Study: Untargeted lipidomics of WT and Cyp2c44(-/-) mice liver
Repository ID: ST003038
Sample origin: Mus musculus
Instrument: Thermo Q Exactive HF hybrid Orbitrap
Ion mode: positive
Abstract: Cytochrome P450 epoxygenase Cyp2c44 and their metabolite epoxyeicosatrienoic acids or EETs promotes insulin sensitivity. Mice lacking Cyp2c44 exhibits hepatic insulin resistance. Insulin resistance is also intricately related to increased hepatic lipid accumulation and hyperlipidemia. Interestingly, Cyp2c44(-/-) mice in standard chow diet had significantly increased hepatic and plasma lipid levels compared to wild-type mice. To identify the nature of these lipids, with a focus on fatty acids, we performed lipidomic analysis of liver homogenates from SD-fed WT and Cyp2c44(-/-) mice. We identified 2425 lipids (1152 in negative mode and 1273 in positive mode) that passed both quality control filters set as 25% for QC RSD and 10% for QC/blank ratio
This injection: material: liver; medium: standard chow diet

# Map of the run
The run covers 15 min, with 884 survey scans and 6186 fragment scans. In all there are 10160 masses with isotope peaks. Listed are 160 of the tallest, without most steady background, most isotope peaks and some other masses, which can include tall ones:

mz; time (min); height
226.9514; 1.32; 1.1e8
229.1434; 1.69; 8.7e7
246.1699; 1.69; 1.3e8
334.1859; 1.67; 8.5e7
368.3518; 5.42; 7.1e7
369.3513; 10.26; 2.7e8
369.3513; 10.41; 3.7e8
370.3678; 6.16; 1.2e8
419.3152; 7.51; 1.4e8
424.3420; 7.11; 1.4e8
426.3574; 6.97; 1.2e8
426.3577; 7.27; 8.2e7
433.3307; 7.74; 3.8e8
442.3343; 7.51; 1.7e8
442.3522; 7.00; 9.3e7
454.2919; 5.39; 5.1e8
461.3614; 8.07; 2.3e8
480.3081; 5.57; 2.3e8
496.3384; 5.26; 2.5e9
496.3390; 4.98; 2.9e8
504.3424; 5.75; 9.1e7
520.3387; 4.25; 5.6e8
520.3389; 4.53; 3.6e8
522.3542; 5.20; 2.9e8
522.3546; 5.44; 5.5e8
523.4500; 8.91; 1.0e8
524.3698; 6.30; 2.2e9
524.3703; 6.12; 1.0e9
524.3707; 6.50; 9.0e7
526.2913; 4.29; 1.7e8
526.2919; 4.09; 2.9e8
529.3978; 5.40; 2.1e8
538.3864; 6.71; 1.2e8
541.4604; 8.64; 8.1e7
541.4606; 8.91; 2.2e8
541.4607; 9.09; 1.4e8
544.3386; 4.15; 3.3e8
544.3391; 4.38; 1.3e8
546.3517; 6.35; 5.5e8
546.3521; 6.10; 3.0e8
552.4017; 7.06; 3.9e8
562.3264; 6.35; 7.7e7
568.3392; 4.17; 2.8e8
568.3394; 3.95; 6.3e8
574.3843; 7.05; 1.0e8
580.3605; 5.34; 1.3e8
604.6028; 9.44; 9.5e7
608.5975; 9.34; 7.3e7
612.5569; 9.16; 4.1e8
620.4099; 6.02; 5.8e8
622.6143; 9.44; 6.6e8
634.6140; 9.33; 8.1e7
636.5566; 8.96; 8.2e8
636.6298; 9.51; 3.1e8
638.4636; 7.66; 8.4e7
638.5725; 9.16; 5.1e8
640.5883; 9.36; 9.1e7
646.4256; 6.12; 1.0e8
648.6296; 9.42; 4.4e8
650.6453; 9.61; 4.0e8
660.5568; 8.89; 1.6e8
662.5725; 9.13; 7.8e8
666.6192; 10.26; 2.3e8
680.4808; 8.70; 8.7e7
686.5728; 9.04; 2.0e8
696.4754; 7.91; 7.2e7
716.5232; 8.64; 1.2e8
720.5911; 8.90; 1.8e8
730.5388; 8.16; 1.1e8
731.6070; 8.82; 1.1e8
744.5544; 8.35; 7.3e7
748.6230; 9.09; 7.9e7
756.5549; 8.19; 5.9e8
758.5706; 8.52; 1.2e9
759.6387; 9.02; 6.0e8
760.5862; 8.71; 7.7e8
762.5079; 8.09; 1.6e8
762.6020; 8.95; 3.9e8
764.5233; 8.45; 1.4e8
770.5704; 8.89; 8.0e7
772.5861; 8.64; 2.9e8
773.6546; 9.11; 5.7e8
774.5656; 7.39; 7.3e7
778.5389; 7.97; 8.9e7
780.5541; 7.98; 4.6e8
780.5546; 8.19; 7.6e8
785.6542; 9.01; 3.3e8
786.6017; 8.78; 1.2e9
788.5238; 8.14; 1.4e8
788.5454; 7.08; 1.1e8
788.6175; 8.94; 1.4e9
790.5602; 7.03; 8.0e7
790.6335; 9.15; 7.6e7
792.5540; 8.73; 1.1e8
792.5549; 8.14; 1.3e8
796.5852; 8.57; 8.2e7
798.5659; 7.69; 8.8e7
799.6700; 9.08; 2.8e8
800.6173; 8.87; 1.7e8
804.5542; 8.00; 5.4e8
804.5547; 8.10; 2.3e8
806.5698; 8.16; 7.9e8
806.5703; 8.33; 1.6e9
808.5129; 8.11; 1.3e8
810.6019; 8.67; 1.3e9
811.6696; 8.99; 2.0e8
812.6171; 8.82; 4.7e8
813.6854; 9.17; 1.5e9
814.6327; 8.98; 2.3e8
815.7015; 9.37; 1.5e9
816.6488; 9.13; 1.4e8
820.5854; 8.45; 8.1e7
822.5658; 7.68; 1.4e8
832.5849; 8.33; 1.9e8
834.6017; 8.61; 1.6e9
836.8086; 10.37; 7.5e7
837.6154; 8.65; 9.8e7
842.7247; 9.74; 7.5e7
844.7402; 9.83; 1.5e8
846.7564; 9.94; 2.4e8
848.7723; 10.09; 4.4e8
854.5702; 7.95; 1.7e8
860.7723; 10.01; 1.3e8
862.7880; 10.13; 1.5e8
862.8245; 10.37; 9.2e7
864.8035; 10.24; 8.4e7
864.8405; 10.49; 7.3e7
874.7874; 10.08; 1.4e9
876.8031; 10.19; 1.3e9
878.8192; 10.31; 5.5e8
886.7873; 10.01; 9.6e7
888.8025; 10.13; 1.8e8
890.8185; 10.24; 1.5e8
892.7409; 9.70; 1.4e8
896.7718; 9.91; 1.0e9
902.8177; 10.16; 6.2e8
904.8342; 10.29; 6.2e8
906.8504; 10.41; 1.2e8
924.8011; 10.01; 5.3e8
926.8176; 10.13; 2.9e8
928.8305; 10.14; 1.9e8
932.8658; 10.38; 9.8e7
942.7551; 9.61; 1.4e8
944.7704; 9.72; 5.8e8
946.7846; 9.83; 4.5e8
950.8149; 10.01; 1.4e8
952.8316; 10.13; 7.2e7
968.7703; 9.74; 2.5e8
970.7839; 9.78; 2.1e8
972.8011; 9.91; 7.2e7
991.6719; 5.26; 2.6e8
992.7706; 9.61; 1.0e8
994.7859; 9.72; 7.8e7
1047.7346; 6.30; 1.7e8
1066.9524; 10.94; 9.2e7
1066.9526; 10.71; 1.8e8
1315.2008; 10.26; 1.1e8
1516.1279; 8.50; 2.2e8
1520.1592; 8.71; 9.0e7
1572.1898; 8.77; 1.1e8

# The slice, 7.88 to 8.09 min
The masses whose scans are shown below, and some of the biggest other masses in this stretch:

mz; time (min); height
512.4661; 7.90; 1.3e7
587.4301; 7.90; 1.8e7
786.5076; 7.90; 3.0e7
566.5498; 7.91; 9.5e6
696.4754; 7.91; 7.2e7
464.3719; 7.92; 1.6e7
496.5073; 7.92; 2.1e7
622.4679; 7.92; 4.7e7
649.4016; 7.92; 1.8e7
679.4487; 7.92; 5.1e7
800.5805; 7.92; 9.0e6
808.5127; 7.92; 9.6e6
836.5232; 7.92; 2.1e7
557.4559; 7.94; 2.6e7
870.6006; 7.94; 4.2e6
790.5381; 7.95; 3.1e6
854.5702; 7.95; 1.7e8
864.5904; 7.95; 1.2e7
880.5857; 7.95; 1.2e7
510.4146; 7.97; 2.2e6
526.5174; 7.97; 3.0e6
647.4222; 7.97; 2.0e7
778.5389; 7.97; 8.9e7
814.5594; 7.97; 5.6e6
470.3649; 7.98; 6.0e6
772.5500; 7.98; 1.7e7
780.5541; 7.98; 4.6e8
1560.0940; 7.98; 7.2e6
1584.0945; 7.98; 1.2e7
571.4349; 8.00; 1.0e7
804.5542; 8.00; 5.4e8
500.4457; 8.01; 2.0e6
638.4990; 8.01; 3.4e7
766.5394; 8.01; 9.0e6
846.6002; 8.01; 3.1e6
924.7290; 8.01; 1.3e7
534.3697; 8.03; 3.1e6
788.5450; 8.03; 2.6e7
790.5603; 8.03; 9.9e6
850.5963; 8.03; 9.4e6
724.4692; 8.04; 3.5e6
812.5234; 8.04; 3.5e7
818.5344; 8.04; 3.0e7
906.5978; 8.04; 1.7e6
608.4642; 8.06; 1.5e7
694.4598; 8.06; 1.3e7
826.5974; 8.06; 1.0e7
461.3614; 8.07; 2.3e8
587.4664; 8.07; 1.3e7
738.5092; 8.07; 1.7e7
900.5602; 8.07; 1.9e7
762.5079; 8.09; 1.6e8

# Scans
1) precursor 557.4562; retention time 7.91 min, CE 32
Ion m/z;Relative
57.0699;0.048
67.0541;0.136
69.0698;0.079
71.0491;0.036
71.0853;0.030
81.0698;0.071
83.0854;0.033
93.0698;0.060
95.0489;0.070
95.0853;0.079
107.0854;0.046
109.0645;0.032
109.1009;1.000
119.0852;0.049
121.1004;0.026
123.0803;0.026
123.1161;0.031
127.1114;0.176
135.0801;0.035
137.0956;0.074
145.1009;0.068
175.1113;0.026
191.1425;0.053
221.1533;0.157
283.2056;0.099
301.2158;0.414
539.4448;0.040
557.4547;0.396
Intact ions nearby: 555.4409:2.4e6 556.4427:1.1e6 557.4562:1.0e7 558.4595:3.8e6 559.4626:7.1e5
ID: Composition C36H61O4+; not identified further.
Peak assignments:
- 57.0699 C4H9+
- 67.0541 C5H7+
- 69.0698 C5H9+
- 81.0698 C6H9+
- 93.0698 C7H9+
- 95.0489 C6H7O+
- 95.0853 C7H11+
- 107.0854 C8H11+
- 109.1009 C8H13+
- 119.0852 C9H11+
- 127.1114 C8H15O+
- 137.0956 C9H13O+
- 145.1009 C11H13+
- 191.1425 C13H19O+
- 221.1533 C14H21O2+
- 283.2056 C20H27O+
- 301.2158 C20H29O2+
- 557.4547 C36H61O4+ (precursor)

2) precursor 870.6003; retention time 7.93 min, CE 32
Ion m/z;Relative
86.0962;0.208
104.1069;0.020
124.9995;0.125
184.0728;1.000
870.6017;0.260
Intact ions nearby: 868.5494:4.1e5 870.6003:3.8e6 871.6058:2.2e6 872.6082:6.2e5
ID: Tentative composition C51H85NO8P+. Likely class: Glycerophospholipids.
Peak assignments:
- 86.0962 C5H12N+
- 124.9995 C2H6O4P+
- 184.0728 C5H15NO4P+
- 870.6017 C51H85NO8P+ (precursor)

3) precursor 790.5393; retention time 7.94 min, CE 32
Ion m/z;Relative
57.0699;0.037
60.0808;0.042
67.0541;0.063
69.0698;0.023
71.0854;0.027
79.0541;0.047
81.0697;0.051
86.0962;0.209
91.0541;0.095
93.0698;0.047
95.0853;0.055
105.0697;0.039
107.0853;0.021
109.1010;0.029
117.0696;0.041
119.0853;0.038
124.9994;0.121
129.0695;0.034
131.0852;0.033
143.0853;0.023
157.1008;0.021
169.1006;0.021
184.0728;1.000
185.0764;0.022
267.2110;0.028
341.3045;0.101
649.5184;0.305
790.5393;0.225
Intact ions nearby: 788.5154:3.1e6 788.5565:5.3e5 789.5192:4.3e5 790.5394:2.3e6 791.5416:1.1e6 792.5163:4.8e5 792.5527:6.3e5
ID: Tentative composition C45H77NO8P+.
Peak assignments:
- 60.0808 C3H10N+
- 67.0541 C5H7+
- 79.0541 C6H7+
- 81.0697 C6H9+
- 86.0962 C5H12N+
- 91.0541 C7H7+
- 93.0698 C7H9+
- 95.0853 C7H11+
- 117.0696 C9H9+
- 124.9994 C2H6O4P+
- 184.0728 C5H15NO4P+
- 341.3045 C21H41O3+
- 649.5184 C43H69O4+
- 790.5393 C45H77NO8P+ (precursor)

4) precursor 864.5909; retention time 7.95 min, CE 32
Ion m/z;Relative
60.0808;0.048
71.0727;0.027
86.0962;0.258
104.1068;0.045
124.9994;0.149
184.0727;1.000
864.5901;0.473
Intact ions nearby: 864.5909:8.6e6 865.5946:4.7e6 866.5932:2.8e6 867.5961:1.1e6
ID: Tentative composition C52H83NO7P+. Another ion of the same compound would help confirm this.
Peak assignments:
- 60.0808 C3H10N+
- 86.0962 C5H12N+
- 104.1068 C5H14NO+
- 124.9994 C2H6O4P+
- 184.0727 C5H15NO4P+
- 864.5901 C52H83NO7P+ (precursor)

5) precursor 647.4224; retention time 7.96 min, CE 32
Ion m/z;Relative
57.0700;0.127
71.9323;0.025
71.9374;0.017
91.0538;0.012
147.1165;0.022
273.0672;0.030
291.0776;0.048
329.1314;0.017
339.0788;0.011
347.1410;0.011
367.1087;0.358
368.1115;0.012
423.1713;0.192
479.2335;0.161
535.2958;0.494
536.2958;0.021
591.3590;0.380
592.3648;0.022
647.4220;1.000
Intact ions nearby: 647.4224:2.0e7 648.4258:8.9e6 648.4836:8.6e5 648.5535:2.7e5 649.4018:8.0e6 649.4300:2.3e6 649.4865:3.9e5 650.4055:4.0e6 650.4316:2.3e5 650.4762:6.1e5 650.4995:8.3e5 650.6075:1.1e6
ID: Candidate ion formulas, none certain: C41H60O4P+, score 0.15. Neutral losses: C4H8 to 591.3590. By mass alone: 57.0700 C4H9+.

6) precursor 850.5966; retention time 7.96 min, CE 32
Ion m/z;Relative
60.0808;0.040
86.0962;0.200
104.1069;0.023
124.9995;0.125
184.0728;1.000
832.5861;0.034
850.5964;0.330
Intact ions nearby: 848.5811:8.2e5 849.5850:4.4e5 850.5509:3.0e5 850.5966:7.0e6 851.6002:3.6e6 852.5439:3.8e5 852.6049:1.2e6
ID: Tentatively the lipid PC 40:6;O (C48H84NO9P, [M+H]+).
Peak assignments:
- 86.0962 C5H12N+
- 124.9995 C2H6O4P+
- 184.0728 C5H15NO4P+
- 850.5964 C48H85NO9P+ (precursor)

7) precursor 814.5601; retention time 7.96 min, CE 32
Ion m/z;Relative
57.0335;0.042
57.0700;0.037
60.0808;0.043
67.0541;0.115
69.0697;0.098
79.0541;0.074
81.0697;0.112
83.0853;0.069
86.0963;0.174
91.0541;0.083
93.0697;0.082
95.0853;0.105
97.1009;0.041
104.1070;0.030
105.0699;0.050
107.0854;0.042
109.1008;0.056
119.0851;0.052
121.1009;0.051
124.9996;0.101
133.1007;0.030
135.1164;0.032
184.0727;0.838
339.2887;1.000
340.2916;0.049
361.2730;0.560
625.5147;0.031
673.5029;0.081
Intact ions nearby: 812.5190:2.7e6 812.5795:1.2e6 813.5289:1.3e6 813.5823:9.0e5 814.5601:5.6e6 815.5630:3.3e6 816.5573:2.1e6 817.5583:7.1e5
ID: [M+H]+ of PS 38:3, C44H80NO10P.
Peak assignments:
- 57.0335 C3H5O+
- 60.0808 C3H10N+
- 67.0541 C5H7+
- 69.0697 C5H9+
- 79.0541 C6H7+
- 81.0697 C6H9+
- 83.0853 C6H11+
- 86.0963 C5H12N+
- 91.0541 C7H7+
- 93.0697 C7H9+
- 95.0853 C7H11+
- 97.1009 C7H13+
- 105.0699 C8H9+
- 107.0854 C8H11+
- 109.1008 C8H13+
- 119.0851 C9H11+
- 124.9996 C2H6O4P+
- 184.0727 C5H15NO4P+
- 339.2887 C21H39O3+
- 361.2730 C23H37O3+

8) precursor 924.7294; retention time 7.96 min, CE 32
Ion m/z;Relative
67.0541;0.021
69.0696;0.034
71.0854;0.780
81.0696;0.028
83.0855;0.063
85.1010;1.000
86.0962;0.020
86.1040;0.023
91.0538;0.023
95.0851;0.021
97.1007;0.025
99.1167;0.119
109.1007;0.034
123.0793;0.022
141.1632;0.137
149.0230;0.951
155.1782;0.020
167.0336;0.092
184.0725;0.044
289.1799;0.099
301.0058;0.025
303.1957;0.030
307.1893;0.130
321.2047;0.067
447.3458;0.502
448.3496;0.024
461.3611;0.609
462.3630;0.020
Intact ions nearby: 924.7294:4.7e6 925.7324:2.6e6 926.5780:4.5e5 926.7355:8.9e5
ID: By mass alone: 141.1632 C10H21+, 99.1167 C7H15+, 85.1010 C6H13+, 83.0855 C6H11+, 71.0854 C5H11+.

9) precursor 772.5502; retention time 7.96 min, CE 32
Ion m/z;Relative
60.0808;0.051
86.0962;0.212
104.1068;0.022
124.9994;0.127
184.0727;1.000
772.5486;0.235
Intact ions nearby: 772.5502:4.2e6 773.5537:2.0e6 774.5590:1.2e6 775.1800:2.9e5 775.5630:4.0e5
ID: Likely the lipid PC 34:3;O (C42H78NO9P, [M+H]+).
Peak assignments:
- 60.0808 C3H10N+
- 86.0962 C5H12N+
- 124.9994 C2H6O4P+
- 184.0727 C5H15NO4P+
- 772.5486 C42H79NO9P+ (precursor)

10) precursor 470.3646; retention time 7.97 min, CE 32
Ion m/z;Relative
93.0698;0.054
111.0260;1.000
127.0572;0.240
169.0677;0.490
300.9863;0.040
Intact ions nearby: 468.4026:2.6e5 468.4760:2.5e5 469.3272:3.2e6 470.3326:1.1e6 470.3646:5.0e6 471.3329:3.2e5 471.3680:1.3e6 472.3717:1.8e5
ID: By mass alone: 93.0698 C7H9+.

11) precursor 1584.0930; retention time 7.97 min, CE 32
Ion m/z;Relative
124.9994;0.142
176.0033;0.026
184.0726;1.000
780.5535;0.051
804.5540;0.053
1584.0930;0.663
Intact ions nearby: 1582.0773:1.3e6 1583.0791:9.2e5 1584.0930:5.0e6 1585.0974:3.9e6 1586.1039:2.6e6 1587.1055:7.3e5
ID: Tentative composition C90H157N2O16P2+.
Peak assignments:
- 124.9994 C2H6O4P+
- 184.0726 C5H15NO4P+
- 1584.0930 C90H157N2O16P2+ (precursor)

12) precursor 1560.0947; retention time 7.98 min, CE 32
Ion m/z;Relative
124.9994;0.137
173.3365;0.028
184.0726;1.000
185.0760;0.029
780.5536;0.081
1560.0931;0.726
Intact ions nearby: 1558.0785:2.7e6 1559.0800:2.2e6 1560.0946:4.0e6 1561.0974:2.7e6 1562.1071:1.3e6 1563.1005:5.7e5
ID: Tentatively the lipid PC 36:5 (C44H78NO8P, [2M+H]+). Another ion of the same compound would help confirm this.
Peak assignments:
- 124.9994 C2H6O4P+
- 184.0726 C5H15NO4P+
- 1560.0931 C88H157N2O16P2+ (precursor)

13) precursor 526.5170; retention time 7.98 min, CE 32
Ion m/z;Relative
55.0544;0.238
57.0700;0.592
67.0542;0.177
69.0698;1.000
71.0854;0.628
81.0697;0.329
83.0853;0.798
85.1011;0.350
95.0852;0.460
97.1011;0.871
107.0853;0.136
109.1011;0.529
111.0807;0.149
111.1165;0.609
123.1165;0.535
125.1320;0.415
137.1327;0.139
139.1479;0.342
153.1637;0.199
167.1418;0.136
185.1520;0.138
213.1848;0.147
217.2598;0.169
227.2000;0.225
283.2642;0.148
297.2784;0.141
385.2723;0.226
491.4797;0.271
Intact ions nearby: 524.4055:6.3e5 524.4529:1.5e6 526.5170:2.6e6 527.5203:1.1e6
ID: Candidate ion formulas, none certain: C33H68NO3+, score 0.43. Neutral losses: H2O + NH3 to 491.4797. By mass alone: 153.1637 C11H21+, 139.1479 C10H19+, 137.1327 C10H17+, 125.1320 C9H17+, 111.1165 C8H15+, 111.0807 C7H11O+, 109.1011 C8H13+, 107.0853 C8H11+, 97.1011 C7H13+, 95.0852 C7H11+, 85.1011 C6H13+, 83.0853 C6H11+, 81.0697 C6H9+, 71.0854 C5H11+, 69.0698 C5H9+, 67.0542 C5H7+, 57.0700 C4H9+, 55.0544 C4H7+.

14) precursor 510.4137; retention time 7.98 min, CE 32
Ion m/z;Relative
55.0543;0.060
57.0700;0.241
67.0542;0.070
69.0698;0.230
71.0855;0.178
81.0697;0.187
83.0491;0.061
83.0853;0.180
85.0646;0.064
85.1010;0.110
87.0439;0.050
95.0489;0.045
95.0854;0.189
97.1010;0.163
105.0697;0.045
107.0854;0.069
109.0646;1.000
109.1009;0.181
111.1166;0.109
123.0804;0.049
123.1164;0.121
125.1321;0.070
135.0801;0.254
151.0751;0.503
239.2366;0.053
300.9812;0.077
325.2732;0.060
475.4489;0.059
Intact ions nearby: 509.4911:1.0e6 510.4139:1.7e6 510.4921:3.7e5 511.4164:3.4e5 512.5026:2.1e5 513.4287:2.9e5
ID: Candidate ion formulas, none certain: C30H56NO5+, score 0.61. Assuming C30H56NO5+: assigned ions: 325.2732 C20H37O3+, 239.2366 C16H31O+, 151.0751 C9H11O2+, 135.0801 C9H11O+, 125.1321 C9H17+, 111.1166 C8H15+, 109.1009 C8H13+, 109.0646 C7H9O+, 107.0854 C8H11+, 105.0697 C8H9+, 97.1010 C7H13+, 95.0854 C7H11+, 95.0489 C6H7O+, 87.0439 C4H7O2+, 85.1010 C6H13+, 85.0646 C5H9O+, 83.0853 C6H11+, 83.0491 C5H7O+, 81.0697 C6H9+, 71.0855 C5H11+, 69.0698 C5H9+, 67.0542 C5H7+, 57.0700 C4H9+, 55.0543 C4H7+.

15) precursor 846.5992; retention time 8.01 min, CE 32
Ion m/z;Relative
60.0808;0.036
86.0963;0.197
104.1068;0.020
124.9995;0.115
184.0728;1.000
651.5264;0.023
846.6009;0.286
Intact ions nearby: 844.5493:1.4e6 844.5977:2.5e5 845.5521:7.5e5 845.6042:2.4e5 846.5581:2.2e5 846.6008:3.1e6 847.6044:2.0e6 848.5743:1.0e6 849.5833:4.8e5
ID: Tentative composition C49H85NO8P+. Likely class: Glycerophospholipids.
Peak assignments:
- 86.0963 C5H12N+
- 124.9995 C2H6O4P+
- 184.0728 C5H15NO4P+
- 846.6009 C49H85NO8P+ (precursor)

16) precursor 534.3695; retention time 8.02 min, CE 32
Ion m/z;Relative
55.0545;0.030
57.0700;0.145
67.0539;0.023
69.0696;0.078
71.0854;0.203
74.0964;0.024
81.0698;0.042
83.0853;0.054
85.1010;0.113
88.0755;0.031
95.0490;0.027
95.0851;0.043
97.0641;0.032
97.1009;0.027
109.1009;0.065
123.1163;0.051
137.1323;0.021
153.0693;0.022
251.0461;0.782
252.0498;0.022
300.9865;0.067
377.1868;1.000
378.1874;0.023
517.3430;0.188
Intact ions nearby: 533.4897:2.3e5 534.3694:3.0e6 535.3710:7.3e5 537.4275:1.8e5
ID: Candidate ion formulas, none certain: C33H48N3O3+, score 0.47. Neutral losses: NH3 to 517.3430. By mass alone: 109.1009 C8H13+, 85.1010 C6H13+, 83.0853 C6H11+, 71.0854 C5H11+, 69.0696 C5H9+, 57.0700 C4H9+.

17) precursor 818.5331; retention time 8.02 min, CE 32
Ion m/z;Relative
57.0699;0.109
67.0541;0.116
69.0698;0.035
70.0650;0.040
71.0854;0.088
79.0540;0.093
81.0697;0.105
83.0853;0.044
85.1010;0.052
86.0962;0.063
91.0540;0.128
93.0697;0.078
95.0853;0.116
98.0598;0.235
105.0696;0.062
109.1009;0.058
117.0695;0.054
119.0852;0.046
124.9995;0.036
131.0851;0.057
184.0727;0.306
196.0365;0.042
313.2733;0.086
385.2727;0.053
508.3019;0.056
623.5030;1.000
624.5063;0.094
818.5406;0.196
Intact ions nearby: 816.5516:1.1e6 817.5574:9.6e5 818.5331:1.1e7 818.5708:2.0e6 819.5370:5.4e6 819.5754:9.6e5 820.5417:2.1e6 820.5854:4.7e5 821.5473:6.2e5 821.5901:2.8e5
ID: By mass alone: 131.0851 C10H11+, 117.0695 C9H9+, 109.1009 C8H13+, 105.0696 C8H9+, 95.0853 C7H11+, 93.0697 C7H9+, 91.0540 C7H7+, 86.0962 C5H12N+, 85.1010 C6H13+, 81.0697 C6H9+, 79.0540 C6H7+, 71.0854 C5H11+, 67.0541 C5H7+, 57.0699 C4H9+.

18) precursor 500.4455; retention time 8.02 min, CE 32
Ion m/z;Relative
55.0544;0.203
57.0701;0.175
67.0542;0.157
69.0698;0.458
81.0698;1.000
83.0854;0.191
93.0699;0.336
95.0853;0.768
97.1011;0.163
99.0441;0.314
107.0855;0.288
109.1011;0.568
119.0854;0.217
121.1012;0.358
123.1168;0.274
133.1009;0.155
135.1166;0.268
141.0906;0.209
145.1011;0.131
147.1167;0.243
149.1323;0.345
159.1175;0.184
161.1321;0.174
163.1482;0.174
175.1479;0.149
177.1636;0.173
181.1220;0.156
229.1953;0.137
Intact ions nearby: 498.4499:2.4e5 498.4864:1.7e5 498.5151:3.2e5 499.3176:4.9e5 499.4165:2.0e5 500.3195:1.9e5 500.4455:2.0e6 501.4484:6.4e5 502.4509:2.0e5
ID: Likely formula C33H54O2 ([M+NH4]+, ion C33H58NO2+).
Peak assignments:
- 55.0544 C4H7+
- 57.0701 C4H9+
- 67.0542 C5H7+
- 69.0698 C5H9+
- 81.0698 C6H9+
- 83.0854 C6H11+
- 93.0699 C7H9+
- 95.0853 C7H11+
- 97.1011 C7H13+
- 99.0441 C5H7O2+
- 107.0855 C8H11+
- 109.1011 C8H13+
- 119.0854 C9H11+
- 133.1009 C10H13+
- 135.1166 C10H15+
- 141.0906 C8H13O2+
- 145.1011 C11H13+
- 147.1167 C11H15+
- 149.1323 C11H17+
- 159.1175 C12H15+
- 161.1321 C12H17+
- 163.1482 C12H19+
- 175.1479 C13H19+
- 177.1636 C13H21+
- 181.1220 C11H17O2+
- 229.1953 C17H25+

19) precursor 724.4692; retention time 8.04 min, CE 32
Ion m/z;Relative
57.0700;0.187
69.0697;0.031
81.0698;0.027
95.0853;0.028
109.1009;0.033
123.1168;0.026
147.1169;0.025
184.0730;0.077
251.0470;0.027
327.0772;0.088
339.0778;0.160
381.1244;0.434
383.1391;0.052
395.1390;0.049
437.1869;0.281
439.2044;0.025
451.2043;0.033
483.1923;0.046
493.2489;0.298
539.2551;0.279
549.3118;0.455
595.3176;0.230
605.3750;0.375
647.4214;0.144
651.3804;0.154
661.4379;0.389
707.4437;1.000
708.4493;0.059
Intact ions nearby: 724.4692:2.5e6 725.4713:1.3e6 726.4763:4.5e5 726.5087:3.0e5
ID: Tentative composition C43H67NO6P+.
Peak assignments:
- 57.0700 C4H9+
- 184.0730 C5H15NO4P+
- 327.0772 C18H16O4P+
- 383.1391 C22H24O4P+
- 395.1390 C23H24O4P+
- 437.1869 C26H30O4P+
- 483.1923 C27H32O6P+
- 493.2489 C30H38O4P+
- 539.2551 C31H40O6P+
- 549.3118 C34H46O4P+
- 595.3176 C35H48O6P+
- 605.3750 C38H54O4P+
- 647.4214 C41H60O4P+ (C2H7NO2 lost)
- 651.3804 C39H56O6P+ (C4H11N lost)
- 661.4379 C42H62O4P+ (CH5NO2 lost)
- 707.4437 C43H64O6P+ (NH3 lost)

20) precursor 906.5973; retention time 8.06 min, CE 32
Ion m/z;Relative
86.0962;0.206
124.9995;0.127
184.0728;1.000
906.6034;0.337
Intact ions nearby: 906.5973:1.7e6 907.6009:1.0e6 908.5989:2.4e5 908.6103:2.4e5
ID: PC 46:12, C54H84NO8P, [M+H]+; phosphatidylcholine by its class-specific fragments. Only the total of carbons and double bonds is known.
Peak assignments:
- 86.0962 C5H12N+
- 124.9995 C2H6O4P+
- 184.0728 C5H15NO4P+
- 906.6034 C54H85NO8P+ (precursor)

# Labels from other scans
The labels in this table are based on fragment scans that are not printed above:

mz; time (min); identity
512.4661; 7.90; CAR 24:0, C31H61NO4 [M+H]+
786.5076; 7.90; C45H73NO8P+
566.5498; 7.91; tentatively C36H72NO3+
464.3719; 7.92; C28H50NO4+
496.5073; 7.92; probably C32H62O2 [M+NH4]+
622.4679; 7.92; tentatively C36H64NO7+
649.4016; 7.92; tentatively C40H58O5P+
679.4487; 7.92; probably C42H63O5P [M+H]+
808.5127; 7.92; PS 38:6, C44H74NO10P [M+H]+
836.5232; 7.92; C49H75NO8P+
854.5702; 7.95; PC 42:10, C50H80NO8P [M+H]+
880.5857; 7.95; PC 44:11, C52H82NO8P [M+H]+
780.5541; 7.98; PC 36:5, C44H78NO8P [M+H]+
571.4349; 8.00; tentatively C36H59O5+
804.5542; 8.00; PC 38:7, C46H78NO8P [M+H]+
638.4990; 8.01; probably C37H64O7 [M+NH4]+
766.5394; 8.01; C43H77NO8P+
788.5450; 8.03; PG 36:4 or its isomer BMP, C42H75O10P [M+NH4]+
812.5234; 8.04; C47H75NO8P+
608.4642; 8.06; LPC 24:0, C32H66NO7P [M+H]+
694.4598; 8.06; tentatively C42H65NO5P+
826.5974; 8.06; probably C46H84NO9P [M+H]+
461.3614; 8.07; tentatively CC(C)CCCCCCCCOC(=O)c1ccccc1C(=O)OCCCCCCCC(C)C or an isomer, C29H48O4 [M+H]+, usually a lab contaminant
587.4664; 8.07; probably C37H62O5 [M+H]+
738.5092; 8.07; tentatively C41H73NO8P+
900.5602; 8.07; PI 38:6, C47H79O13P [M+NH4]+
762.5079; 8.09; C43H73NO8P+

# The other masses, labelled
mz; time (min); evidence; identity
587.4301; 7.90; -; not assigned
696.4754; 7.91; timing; probably [M+NH4]+ of the molecule that gives 679.4487 (C42H63O5P)
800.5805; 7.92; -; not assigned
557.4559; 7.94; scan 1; C36H61O4+
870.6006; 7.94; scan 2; tentatively C51H85NO8P+
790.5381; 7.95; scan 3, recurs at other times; tentatively C45H77NO8P+ (perhaps background, or a peak's tail)
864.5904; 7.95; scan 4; tentatively C52H83NO7P+
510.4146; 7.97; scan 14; not assigned
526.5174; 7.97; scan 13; not assigned
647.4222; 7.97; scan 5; not assigned
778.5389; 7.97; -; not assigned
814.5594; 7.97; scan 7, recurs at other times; PS 38:3, C44H80NO10P [M+H]+ (perhaps background, or a peak's tail)
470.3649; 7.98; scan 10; not assigned
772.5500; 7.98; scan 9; likely PC 34:3;O, C42H78NO9P [M+H]+
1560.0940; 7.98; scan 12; tentatively PC 36:5, C44H78NO8P [2M+H]+
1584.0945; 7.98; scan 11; tentatively C90H157N2O16P2+
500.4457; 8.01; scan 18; probably C33H54O2 [M+NH4]+
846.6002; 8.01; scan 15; tentatively C49H85NO8P+
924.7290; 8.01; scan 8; not assigned
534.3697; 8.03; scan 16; not assigned
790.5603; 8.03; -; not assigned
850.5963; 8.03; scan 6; tentatively PC 40:6;O, C48H84NO9P [M+H]+
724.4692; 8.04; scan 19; tentatively C43H67NO6P+
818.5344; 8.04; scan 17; not assigned
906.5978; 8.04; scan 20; PC 46:12, C54H84NO8P [M+H]+

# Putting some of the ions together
- At 7.92 min, 2 masses probably come from one molecule, C42H63O5P: 679.4487 [M+H]+ and 696.4754 [M+NH4]+.